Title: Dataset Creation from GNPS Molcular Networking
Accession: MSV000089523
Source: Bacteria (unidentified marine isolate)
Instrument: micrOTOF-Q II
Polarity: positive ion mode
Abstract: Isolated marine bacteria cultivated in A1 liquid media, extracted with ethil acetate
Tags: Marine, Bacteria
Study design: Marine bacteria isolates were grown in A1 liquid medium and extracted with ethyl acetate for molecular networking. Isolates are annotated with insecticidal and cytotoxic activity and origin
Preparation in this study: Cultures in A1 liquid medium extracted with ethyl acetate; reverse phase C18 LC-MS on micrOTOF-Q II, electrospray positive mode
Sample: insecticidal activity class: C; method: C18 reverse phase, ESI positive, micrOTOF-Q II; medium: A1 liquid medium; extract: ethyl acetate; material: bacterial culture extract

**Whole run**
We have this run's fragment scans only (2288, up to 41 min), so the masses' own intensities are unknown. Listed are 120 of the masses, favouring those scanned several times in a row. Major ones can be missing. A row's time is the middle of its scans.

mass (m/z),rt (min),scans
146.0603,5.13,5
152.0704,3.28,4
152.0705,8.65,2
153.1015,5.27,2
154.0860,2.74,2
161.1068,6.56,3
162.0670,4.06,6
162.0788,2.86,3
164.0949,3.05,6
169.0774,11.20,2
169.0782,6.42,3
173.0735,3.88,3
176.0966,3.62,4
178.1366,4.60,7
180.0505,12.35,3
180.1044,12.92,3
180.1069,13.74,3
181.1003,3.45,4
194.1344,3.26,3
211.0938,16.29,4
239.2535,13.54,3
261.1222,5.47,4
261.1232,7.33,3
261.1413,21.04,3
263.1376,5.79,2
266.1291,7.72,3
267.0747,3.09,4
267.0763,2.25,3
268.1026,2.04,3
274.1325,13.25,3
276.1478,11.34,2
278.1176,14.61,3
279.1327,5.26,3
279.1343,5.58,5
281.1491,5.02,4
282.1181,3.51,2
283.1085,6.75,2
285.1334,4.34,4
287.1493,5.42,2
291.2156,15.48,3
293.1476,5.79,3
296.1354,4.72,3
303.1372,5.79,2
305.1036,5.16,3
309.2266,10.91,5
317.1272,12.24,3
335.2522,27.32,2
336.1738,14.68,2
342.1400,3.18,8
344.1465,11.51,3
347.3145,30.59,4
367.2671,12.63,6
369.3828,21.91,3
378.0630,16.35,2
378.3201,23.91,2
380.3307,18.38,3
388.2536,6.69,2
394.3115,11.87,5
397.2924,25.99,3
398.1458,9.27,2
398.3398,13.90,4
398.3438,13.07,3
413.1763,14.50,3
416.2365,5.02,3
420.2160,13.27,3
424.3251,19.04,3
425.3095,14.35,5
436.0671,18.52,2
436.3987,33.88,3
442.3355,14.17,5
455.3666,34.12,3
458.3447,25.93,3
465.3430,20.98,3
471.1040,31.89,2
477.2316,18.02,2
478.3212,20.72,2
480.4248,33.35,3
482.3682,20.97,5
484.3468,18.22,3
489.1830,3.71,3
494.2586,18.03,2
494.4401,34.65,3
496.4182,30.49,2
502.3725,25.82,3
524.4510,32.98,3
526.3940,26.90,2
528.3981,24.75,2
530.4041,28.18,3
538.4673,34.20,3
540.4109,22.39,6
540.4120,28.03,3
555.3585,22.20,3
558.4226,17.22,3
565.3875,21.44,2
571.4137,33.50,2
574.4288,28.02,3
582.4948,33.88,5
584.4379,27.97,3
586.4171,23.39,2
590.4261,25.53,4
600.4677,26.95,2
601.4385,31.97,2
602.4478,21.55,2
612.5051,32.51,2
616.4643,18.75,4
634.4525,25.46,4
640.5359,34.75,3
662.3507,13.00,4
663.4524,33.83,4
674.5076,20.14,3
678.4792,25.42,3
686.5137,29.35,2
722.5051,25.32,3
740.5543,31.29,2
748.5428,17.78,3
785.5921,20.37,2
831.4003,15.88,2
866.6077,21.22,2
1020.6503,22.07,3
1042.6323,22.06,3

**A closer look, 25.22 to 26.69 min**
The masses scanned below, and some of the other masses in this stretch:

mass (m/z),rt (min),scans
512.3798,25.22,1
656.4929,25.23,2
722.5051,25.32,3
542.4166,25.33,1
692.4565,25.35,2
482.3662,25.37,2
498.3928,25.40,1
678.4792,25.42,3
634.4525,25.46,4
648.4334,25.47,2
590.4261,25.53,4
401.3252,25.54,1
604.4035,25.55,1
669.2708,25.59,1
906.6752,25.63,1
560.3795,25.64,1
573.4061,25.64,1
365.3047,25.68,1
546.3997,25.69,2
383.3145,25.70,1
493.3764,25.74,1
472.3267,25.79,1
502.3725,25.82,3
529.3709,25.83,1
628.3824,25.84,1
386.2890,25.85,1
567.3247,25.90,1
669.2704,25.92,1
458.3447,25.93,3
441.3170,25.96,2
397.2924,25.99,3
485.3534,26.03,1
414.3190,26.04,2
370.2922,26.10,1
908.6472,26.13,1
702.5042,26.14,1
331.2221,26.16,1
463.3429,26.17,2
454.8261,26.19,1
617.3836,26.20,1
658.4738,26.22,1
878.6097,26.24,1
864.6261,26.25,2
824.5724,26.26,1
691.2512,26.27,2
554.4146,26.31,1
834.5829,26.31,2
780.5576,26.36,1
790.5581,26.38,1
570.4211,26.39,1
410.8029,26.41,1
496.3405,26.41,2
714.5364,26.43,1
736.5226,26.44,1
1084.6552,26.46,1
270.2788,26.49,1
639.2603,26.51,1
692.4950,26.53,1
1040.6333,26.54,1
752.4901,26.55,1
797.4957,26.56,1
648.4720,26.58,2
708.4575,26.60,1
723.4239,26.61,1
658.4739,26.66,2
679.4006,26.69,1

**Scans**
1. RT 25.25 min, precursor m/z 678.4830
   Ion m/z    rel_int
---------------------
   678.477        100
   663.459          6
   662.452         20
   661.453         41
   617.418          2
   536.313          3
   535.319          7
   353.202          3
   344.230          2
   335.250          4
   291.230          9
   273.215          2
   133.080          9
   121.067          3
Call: C35H68NO11+; most likely C35H64O11 as [M+NH4]+. No structure assigned. A better scan would help confirm this.
Chance of each structure for C35H64O11 [M+NH4]+:
- CCCCCCCCCc1ccc(OCCOCCOCCOCCOCCOCCOCCOCCOCCOCCO)cc1, p=0.40
- CC(C)CCCCCCc1ccc(OCCOCCOCCOCCOCCOCCOCCOCCOCCOCCO)cc1, p=0.04
- CCCCCCCCCc1ccccc1OCCOCCOCCOCCOCCOCCOCCOCCOCCOCCO, p=0.03
- CC(C)C(C)CC(C)(C)c1ccc(OCCOCCOCCOCCOCCOCCOCCOCCOCCOCCO)cc1, p=0.03
- CCCCCCC(C)(C)c1ccc(OCCOCCOCCOCCOCCOCCOCCOCCOCCOCCO)cc1, p=0.03
- none of these, p=0.47
Peaks:
- 291.230 C19H31O2+
- 617.418 C33H61O10+
- 661.453 C35H65O11+
- 678.477 C35H68NO11+ (precursor)

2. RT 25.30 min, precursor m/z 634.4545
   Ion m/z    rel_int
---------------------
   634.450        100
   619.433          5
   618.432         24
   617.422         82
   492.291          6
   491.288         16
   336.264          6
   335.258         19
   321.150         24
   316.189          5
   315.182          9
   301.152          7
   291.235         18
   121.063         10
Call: [M+NH4]+ of C33H60O10; probably Nonoxynol-9, CCCCCCCCCc1ccc(OCCOCCOCCOCCOCCOCCOCCOCCOCCO)cc1 or a near isomer.
Chance of each structure for C33H60O10 [M+NH4]+:
- Nonoxynol-9, CCCCCCCCCc1ccc(OCCOCCOCCOCCOCCOCCOCCOCCOCCO)cc1, p=0.48
- CCC(C)CCC(CC)c1ccc(OCCOCCOCCOCCOCCOCCOCCOCCOCCO)cc1, p=0.08
- CCC(C)CC(C)(CC)c1ccc(OCCOCCOCCOCCOCCOCCOCCOCCOCCO)cc1, p=0.07
- CCCCCCC(C)(C)c1ccc(OCCOCCOCCOCCOCCOCCOCCOCCOCCO)cc1, p=0.03
- none of these, p=0.34
Peaks:
- 121.063 C8H9O+
- 316.189 C19H26NO3+
- 335.258 C21H35O3+
- 491.288 C24H43O10+
- 617.422 C33H61O10+
- 634.450 C33H64NO10+ (precursor)

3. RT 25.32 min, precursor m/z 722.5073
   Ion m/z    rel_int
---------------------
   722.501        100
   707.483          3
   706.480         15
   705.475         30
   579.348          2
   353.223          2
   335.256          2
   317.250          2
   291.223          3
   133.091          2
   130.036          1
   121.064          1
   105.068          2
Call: C37H72NO12+; most likely C37H68O12 as [M+NH4]+. No structure assigned.
Chance of each structure for C37H68O12 [M+NH4]+:
- CCCCCCCCCc1ccc(OCCOCCOCCOCCOCCOCCOCCOCCOCCOCCOCCO)cc1, p=0.49
- CCCCCCC(C)(C)c1ccc(OCCOCCOCCOCCOCCOCCOCCOCCOCCOCCOCCO)cc1, p=0.05
- CCC(C)CCC(CC)c1ccc(OCCOCCOCCOCCOCCOCCOCCOCCOCCOCCOCCO)cc1, p=0.04
- none of these, p=0.42
Peaks:
- 105.068 C8H9+
- 121.064 C8H9O+
- 335.256 C21H35O3+
- 353.223 C27H29+
- 705.475 C37H69O12+
- 722.501 C37H72NO12+ (precursor)

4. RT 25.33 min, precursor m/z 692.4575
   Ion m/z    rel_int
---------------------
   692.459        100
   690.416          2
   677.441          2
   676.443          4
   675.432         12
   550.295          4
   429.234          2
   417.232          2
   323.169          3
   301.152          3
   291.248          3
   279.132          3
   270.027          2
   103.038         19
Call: Mass differences fit NH3 to 675.432. Small ions: 103.038 C4H7O3+. Candidate ion formulas, none certain: C41H62N3O6+, score 0.08.

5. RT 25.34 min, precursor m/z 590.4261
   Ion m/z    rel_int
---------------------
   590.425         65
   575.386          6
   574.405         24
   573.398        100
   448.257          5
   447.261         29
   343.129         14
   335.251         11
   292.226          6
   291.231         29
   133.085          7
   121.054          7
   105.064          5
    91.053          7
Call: Ion formula probably C31H60NO9+.
Chance of each structure for C31H56O9 [M+NH4]+:
- CCCCCCCCCc1ccc(OCCOCCOCCOCCOCCOCCOCCOCCO)cc1, p=0.13
- CCCCCCC(C)(C)c1ccc(OCCOCCOCCOCCOCCOCCOCCOCCO)cc1, p=0.07
- none of these, p=0.80
Peaks:
- 91.053 C7H7+
- 291.231 C19H31O2+
- 292.226 C18H30NO2+
- 447.261 C22H39O9+
- 448.257 C21H38NO9+
- 573.398 C31H57O9+
- 590.425 C31H60NO9+ (precursor)

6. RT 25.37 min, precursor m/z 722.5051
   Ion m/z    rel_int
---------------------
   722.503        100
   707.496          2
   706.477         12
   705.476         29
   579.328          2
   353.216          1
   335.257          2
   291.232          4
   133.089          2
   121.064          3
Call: Ion formula probably C37H72NO12+.
Peaks:
- 121.064 C8H9O+
- 291.232 C19H31O2+
- 335.257 C21H35O3+
- 353.216 C16H33O8+
- 579.328 C28H51O12+
- 705.476 C37H69O12+
- 722.503 C37H72NO12+ (precursor)

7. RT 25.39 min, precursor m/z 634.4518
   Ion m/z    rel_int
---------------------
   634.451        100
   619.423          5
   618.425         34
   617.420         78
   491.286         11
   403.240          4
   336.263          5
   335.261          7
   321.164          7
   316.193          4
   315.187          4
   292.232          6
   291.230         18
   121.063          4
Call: Ion formula C33H64NO10+; adduct and structure open.
Peaks:
- 121.063 C8H9O+
- 291.230 C19H31O2+
- 316.193 C19H26NO3+
- 491.286 C24H43O10+
- 617.420 C33H61O10+
- 634.451 C33H64NO10+ (precursor)

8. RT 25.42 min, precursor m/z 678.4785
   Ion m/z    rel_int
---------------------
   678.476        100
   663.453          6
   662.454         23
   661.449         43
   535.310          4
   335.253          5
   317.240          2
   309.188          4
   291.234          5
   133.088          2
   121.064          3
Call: C35H68NO11+; most likely C35H64O11 as [M+NH4]+. No structure assigned.
Chance of each structure for C35H64O11 [M+NH4]+:
- CCCCCCCCCc1ccc(OCCOCCOCCOCCOCCOCCOCCOCCOCCOCCO)cc1, p=0.49
- CC(C)CCCCCCc1ccc(OCCOCCOCCOCCOCCOCCOCCOCCOCCOCCO)cc1, p=0.04
- CCCCCCCCCc1ccccc1OCCOCCOCCOCCOCCOCCOCCOCCOCCOCCO, p=0.04
- CC(C)C(C)CC(C)(C)c1ccc(OCCOCCOCCOCCOCCOCCOCCOCCOCCOCCO)cc1, p=0.04
- CCCCCCC(C)(C)c1ccc(OCCOCCOCCOCCOCCOCCOCCOCCOCCOCCO)cc1, p=0.04
- none of these, p=0.35
Peaks:
- 121.064 C8H9O+
- 309.188 C14H29O7+
- 335.253 C21H35O3+
- 535.310 C26H47O11+
- 661.449 C35H65O11+
- 678.476 C35H68NO11+ (precursor)

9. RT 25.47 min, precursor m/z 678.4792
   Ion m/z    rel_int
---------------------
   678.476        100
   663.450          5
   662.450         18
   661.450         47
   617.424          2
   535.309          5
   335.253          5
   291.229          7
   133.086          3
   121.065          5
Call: Ion formula C35H68NO11+; adduct and structure open.
Peaks:
- 121.065 C8H9O+
- 133.086 C6H13O3+
- 291.229 C19H31O2+
- 335.253 C21H35O3+
- 535.309 C26H47O11+
- 617.424 C33H61O10+
- 661.450 C35H65O11+
- 662.450 C34H64NO11+
- 678.476 C35H68NO11+ (precursor)

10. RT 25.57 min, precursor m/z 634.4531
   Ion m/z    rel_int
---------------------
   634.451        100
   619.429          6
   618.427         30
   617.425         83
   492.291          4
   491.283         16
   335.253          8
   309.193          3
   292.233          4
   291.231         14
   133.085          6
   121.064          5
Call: [M+NH4]+ of C33H60O10; best candidate, uncertain: Nonoxynol-9, CCCCCCCCCc1ccc(OCCOCCOCCOCCOCCOCCOCCOCCOCCO)cc1.
Chance of each structure for C33H60O10 [M+NH4]+:
- Nonoxynol-9, CCCCCCCCCc1ccc(OCCOCCOCCOCCOCCOCCOCCOCCOCCO)cc1, p=0.53
- CCC(C)CCC(CC)c1ccc(OCCOCCOCCOCCOCCOCCOCCOCCOCCO)cc1, p=0.08
- CCC(C)CC(C)(CC)c1ccc(OCCOCCOCCOCCOCCOCCOCCOCCOCCO)cc1, p=0.07
- CCCCCCC(C)(C)c1ccc(OCCOCCOCCOCCOCCOCCOCCOCCOCCO)cc1, p=0.03
- none of these, p=0.29
Peaks:
- 121.064 C8H9O+
- 133.085 C6H13O3+
- 291.231 C19H31O2+
- 335.253 C21H35O3+
- 491.283 C24H43O10+
- 617.425 C33H61O10+
- 634.451 C33H64NO10+ (precursor)

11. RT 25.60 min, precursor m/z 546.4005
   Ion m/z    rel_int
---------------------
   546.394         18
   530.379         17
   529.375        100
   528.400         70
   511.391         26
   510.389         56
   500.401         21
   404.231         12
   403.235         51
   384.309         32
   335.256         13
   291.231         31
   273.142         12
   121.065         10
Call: Ion formula C29H56NO8+; adduct and structure open. A better scan would help confirm this.

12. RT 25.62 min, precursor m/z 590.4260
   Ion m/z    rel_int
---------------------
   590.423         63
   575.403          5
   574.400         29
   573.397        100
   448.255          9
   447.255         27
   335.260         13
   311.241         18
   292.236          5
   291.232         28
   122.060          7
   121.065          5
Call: Ion formula probably C31H60NO9+.
Chance of each structure for C31H56O9 [M+NH4]+:
- CCCCCCCCCc1ccc(OCCOCCOCCOCCOCCOCCOCCOCCO)cc1, p=0.13
- CCCCCCC(C)(C)c1ccc(OCCOCCOCCOCCOCCOCCOCCOCCO)cc1, p=0.07
- none of these, p=0.80
Peaks:
- 121.065 C8H9O+
- 291.232 C19H31O2+
- 447.255 C22H39O9+
- 448.255 C21H38NO9+
- 573.397 C31H57O9+
- 590.423 C31H60NO9+ (precursor)

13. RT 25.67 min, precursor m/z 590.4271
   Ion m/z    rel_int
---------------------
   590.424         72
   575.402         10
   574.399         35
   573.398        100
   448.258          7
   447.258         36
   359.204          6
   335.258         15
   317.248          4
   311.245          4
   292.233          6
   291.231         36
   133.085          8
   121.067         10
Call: Ion formula probably C31H60NO9+.
Chance of each structure for C31H56O9 [M+NH4]+:
- CCCCCCCCCc1ccc(OCCOCCOCCOCCOCCOCCOCCOCCO)cc1, p=0.13
- CCCCCCC(C)(C)c1ccc(OCCOCCOCCOCCOCCOCCOCCOCCO)cc1, p=0.07
- none of these, p=0.80
Peaks:
- 291.231 C19H31O2+
- 317.248 C21H33O2+
- 359.204 C18H31O7+
- 447.258 C22H39O9+
- 573.398 C31H57O9+
- 590.424 C31H60NO9+ (precursor)

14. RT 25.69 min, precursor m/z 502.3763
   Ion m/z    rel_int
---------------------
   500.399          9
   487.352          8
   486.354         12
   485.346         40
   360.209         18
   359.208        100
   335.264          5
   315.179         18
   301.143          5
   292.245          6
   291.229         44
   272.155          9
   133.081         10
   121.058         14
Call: C27H52NO7+; most likely C27H48O7 as [M+NH4]+. No structure assigned.
Chance of each structure for C27H48O7 [M+NH4]+:
- CCCCCCC(C)(C)c1ccc(OCCOCCOCCOCCOCCOCCO)cc1, p=0.16
- CCCCCCCCCc1ccc(OCCOCCOCCOCCOCCOCCO)cc1, p=0.04
- none of these, p=0.80
Peaks:
- 292.245 C15H34NO4+
- 315.179 C16H27O6+
- 359.208 C18H31O7+
- 485.346 C27H49O7+

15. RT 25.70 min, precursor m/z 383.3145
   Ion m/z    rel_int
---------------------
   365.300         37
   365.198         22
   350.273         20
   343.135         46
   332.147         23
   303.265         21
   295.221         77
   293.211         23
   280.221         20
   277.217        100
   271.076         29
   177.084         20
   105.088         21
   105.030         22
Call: Mass differences fit H2O to 365.300.

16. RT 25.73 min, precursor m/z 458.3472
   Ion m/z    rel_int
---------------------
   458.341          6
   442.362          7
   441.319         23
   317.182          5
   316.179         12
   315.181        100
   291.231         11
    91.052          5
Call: C25H48NO6+; most likely C25H44O6 as [M+NH4]+. No structure assigned.
Chance of each structure for C25H44O6 [M+NH4]+:
- CCCCCCC(C)(C)c1ccc(OCCOCCOCCOCCOCCO)cc1, p=0.26
- CCCCCCCCCc1ccc(OCCOCCOCCOCCOCCO)cc1, p=0.11
- CCCCCC(C)(CC)c1ccc(OCCOCCOCCOCCOCCO)cc1, p=0.04
- none of these, p=0.59
Peaks:
- 91.052 C7H7+
- 315.181 C16H27O6+
- 441.319 C25H45O6+
- 458.341 C25H48NO6+ (precursor)

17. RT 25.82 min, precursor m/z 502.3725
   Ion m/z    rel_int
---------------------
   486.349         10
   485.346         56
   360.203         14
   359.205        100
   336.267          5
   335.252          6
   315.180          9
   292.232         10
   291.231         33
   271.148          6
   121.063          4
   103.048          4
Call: C27H52NO7+; most likely C27H48O7 as [M+NH4]+. No structure assigned.
Chance of each structure for C27H48O7 [M+NH4]+:
- CCCCCCC(C)(C)c1ccc(OCCOCCOCCOCCOCCOCCO)cc1, p=0.16
- CCCCCCCCCc1ccc(OCCOCCOCCOCCOCCOCCO)cc1, p=0.04
- none of these, p=0.80
Peaks:
- 121.063 C8H9O+
- 315.180 C16H27O6+
- 359.205 C18H31O7+
- 360.203 C17H30NO7+
- 485.346 C27H49O7+

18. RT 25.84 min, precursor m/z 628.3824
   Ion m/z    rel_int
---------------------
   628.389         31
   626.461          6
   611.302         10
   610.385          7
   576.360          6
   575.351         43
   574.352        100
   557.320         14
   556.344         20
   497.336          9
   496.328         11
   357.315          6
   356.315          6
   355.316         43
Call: Mass differences fit 3 H2O to 574.352. Candidate ion formulas, none certain: C36H54NO8+, score 0.11.

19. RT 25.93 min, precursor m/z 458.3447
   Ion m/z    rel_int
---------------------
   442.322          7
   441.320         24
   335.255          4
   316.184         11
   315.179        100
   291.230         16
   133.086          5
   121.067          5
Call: C25H48NO6+; most likely C25H44O6 as [M+NH4]+. No structure assigned.
Chance of each structure for C25H44O6 [M+NH4]+:
- CCCCCCC(C)(C)c1ccc(OCCOCCOCCOCCOCCO)cc1, p=0.26
- CCCCCCCCCc1ccc(OCCOCCOCCOCCOCCO)cc1, p=0.11
- CCCCCC(C)(CC)c1ccc(OCCOCCOCCOCCOCCO)cc1, p=0.04
- none of these, p=0.59
Peaks:
- 315.179 C16H27O6+
- 441.320 C25H45O6+

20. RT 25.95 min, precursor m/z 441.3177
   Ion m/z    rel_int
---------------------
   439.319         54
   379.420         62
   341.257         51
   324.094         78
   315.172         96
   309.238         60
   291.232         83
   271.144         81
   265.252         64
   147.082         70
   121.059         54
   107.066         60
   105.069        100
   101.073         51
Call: This mass peaks at the same time as that of scan 16, and together they fit one molecule, C25H44O6, as [M+NH4]+ there and [M+H]+ here. That would make the ion C25H45O6+.

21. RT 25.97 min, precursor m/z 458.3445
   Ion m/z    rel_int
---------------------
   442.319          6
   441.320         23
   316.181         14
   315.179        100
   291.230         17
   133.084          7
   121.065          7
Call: C25H48NO6+; most likely C25H44O6 as [M+NH4]+. No structure assigned.
Chance of each structure for C25H44O6 [M+NH4]+:
- CCCCCCC(C)(C)c1ccc(OCCOCCOCCOCCOCCO)cc1, p=0.26
- CCCCCCCCCc1ccc(OCCOCCOCCOCCOCCO)cc1, p=0.11
- CCCCCC(C)(CC)c1ccc(OCCOCCOCCOCCOCCO)cc1, p=0.04
- none of these, p=0.59
Peaks:
- 121.065 C8H9O+
- 315.179 C16H27O6+
- 441.320 C25H45O6+
- 442.319 C24H44NO6+

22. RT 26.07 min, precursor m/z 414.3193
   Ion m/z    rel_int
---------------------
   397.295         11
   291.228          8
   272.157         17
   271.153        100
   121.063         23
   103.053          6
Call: [M+NH4]+ of C23H40O5; a weak lead is CCCCCCC(C)(C)c1ccc(OCCOCCOCCOCCO)cc1 or something close to it.
Chance of each structure for C23H40O5 [M+NH4]+:
- CCCCCCC(C)(C)c1ccc(OCCOCCOCCOCCO)cc1, p=0.41
- none of these, p=0.59
Peaks:
- 103.053 C8H7+
- 121.063 C8H9O+
- 271.153 C14H23O5+
- 397.295 C23H41O5+

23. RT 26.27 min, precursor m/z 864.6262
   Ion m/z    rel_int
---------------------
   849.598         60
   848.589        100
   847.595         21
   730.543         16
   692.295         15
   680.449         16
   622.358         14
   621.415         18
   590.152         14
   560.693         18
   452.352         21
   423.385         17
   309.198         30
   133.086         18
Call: Mass differences fit NH3 to 847.595.

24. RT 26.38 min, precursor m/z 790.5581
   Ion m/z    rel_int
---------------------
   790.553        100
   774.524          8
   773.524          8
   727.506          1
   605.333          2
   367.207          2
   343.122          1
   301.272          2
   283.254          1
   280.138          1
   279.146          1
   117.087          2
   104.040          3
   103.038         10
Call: Mass differences fit NH3 to 773.524. Small ions: 103.038 C4H7O3+.

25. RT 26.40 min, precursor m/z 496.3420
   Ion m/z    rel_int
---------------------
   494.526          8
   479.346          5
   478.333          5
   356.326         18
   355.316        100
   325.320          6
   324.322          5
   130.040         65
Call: Lipid: LPE 19:0 (C24H50NO7P, [M+H]+).
Peaks:
- 324.322 C21H42NO+
- 355.316 C22H43O3+

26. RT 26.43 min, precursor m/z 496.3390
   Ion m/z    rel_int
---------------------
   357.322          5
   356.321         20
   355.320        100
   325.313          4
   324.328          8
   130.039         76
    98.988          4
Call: LPE 19:0, C24H50NO7P, [M+H]+; lysophosphatidylethanolamine by its class-specific fragments. Branching and the place of the chain on the backbone are not determined.
Peaks:
- 324.328 C21H42NO+
- 355.320 C22H43O3+

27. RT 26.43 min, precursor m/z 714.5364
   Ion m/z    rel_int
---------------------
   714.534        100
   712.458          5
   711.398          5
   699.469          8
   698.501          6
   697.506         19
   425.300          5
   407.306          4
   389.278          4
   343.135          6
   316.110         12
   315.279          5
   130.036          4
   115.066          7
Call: Mass differences fit NH3 to 697.506.

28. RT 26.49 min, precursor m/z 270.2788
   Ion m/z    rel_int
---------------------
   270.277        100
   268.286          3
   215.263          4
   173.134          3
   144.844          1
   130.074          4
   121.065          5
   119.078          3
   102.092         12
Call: Ion formula probably C17H36NO+.

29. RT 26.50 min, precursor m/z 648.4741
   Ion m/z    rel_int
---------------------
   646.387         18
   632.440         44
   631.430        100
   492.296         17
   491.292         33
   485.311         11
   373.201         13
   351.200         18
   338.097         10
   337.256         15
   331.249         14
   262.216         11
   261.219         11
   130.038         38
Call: Ion formula probably C34H66NO10+. A better scan would help confirm this.

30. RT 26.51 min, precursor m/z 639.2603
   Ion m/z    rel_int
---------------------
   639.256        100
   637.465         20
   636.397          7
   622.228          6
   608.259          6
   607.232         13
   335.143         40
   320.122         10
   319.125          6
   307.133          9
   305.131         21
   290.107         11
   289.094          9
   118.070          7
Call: Mass differences fit NH3 to 622.228, CH4O to 607.232.

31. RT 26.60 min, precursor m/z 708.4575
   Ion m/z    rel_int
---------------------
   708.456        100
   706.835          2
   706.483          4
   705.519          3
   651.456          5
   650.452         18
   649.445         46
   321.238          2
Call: Candidate ion formulas, none certain: C39H67NO8P+, score 0.12.

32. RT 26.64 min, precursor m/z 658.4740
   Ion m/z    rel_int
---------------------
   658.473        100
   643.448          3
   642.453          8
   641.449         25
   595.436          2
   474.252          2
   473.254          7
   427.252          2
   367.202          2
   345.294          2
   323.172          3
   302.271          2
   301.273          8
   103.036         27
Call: Mass differences fit NH3 to 641.449.

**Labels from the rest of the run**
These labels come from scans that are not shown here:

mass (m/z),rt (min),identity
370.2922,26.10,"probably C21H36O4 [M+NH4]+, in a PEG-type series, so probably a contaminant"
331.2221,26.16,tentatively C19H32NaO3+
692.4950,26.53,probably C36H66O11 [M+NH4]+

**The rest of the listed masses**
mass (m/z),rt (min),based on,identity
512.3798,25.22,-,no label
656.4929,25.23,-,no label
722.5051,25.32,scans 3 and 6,"probably C37H68O12 [M+NH4]+, in a PEG-type series, so probably a contaminant"
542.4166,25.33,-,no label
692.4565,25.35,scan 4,no label
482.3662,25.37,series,"probably an ethoxylated polymer, in a series 44.026 Da apart in neutral mass"
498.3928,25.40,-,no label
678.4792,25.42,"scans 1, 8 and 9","probably C35H64O11 [M+NH4]+, in a PEG-type series, so probably a contaminant"
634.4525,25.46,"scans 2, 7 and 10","likely Nonoxynol-9 or an isomer, C33H60O10 [M+NH4]+, usually a lab contaminant"
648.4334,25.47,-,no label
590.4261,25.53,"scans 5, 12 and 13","tentatively C31H60NO9+, in a PEG-type series, so probably a contaminant"
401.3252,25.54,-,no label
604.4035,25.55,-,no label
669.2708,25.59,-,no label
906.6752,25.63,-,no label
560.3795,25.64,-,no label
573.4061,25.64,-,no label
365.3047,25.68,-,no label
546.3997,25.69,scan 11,"probably C29H56NO8+, in a PEG-type series, so probably a contaminant"
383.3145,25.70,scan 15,no label
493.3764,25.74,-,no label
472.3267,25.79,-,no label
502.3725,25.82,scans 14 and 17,"probably C27H48O7 [M+NH4]+, in a PEG-type series, so probably a contaminant"
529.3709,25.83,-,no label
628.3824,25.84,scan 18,no label
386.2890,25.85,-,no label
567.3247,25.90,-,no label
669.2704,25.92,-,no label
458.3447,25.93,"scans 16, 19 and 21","probably C25H44O6 [M+NH4]+, in a PEG-type series, so probably a contaminant"
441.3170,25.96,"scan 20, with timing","probably [M+H]+ of the molecule that gives 458.3447 (C25H44O6), in a PEG-type series, so probably a contaminant"
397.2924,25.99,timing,"probably [M+H]+ of the molecule that gives 414.3190 (tentatively CCCCCCC(C)(C)c1ccc(OCCOCCOCCOCCO)cc1 or an isomer), usually a lab contaminant"
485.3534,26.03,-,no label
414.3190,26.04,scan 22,"tentatively CCCCCCC(C)(C)c1ccc(OCCOCCOCCOCCO)cc1 or an isomer, C23H40O5 [M+NH4]+, usually a lab contaminant"
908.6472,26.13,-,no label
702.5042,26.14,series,"probably an ethoxylated polymer, in a series 44.026 Da apart in neutral mass"
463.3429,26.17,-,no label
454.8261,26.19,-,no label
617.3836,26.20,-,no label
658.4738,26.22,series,"probably an ethoxylated polymer, in a series 44.026 Da apart in neutral mass"
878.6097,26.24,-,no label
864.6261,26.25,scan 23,no label
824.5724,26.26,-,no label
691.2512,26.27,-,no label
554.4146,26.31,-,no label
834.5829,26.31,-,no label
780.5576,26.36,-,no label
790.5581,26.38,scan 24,no label
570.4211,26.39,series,"probably an ethoxylated polymer, in a series 44.026 Da apart in neutral mass"
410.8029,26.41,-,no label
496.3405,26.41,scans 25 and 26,"LPE 19:0, C24H50NO7P [M+H]+"
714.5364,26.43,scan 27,no label
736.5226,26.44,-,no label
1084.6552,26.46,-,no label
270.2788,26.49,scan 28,tentatively C17H36NO+
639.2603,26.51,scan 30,no label
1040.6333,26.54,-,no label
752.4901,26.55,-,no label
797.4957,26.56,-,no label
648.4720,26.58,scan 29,tentatively C34H66NO10+
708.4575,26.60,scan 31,no label
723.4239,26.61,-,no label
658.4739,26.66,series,"probably an ethoxylated polymer, in a series 44.026 Da apart in neutral mass"
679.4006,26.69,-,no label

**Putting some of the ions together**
- At 25.93 min, 2 masses probably come from one molecule, C25H44O6, in a PEG-type series, so probably a contaminant: 458.3447 [M+NH4]+ and 441.3170 [M+H]+.
- At 26.04 min, 2 masses probably come from one molecule, tentatively CCCCCCC(C)(C)c1ccc(OCCOCCOCCOCCO)cc1 or an isomer (C23H40O5), usually a lab contaminant: 414.3190 [M+NH4]+ and 397.2924 [M+H]+.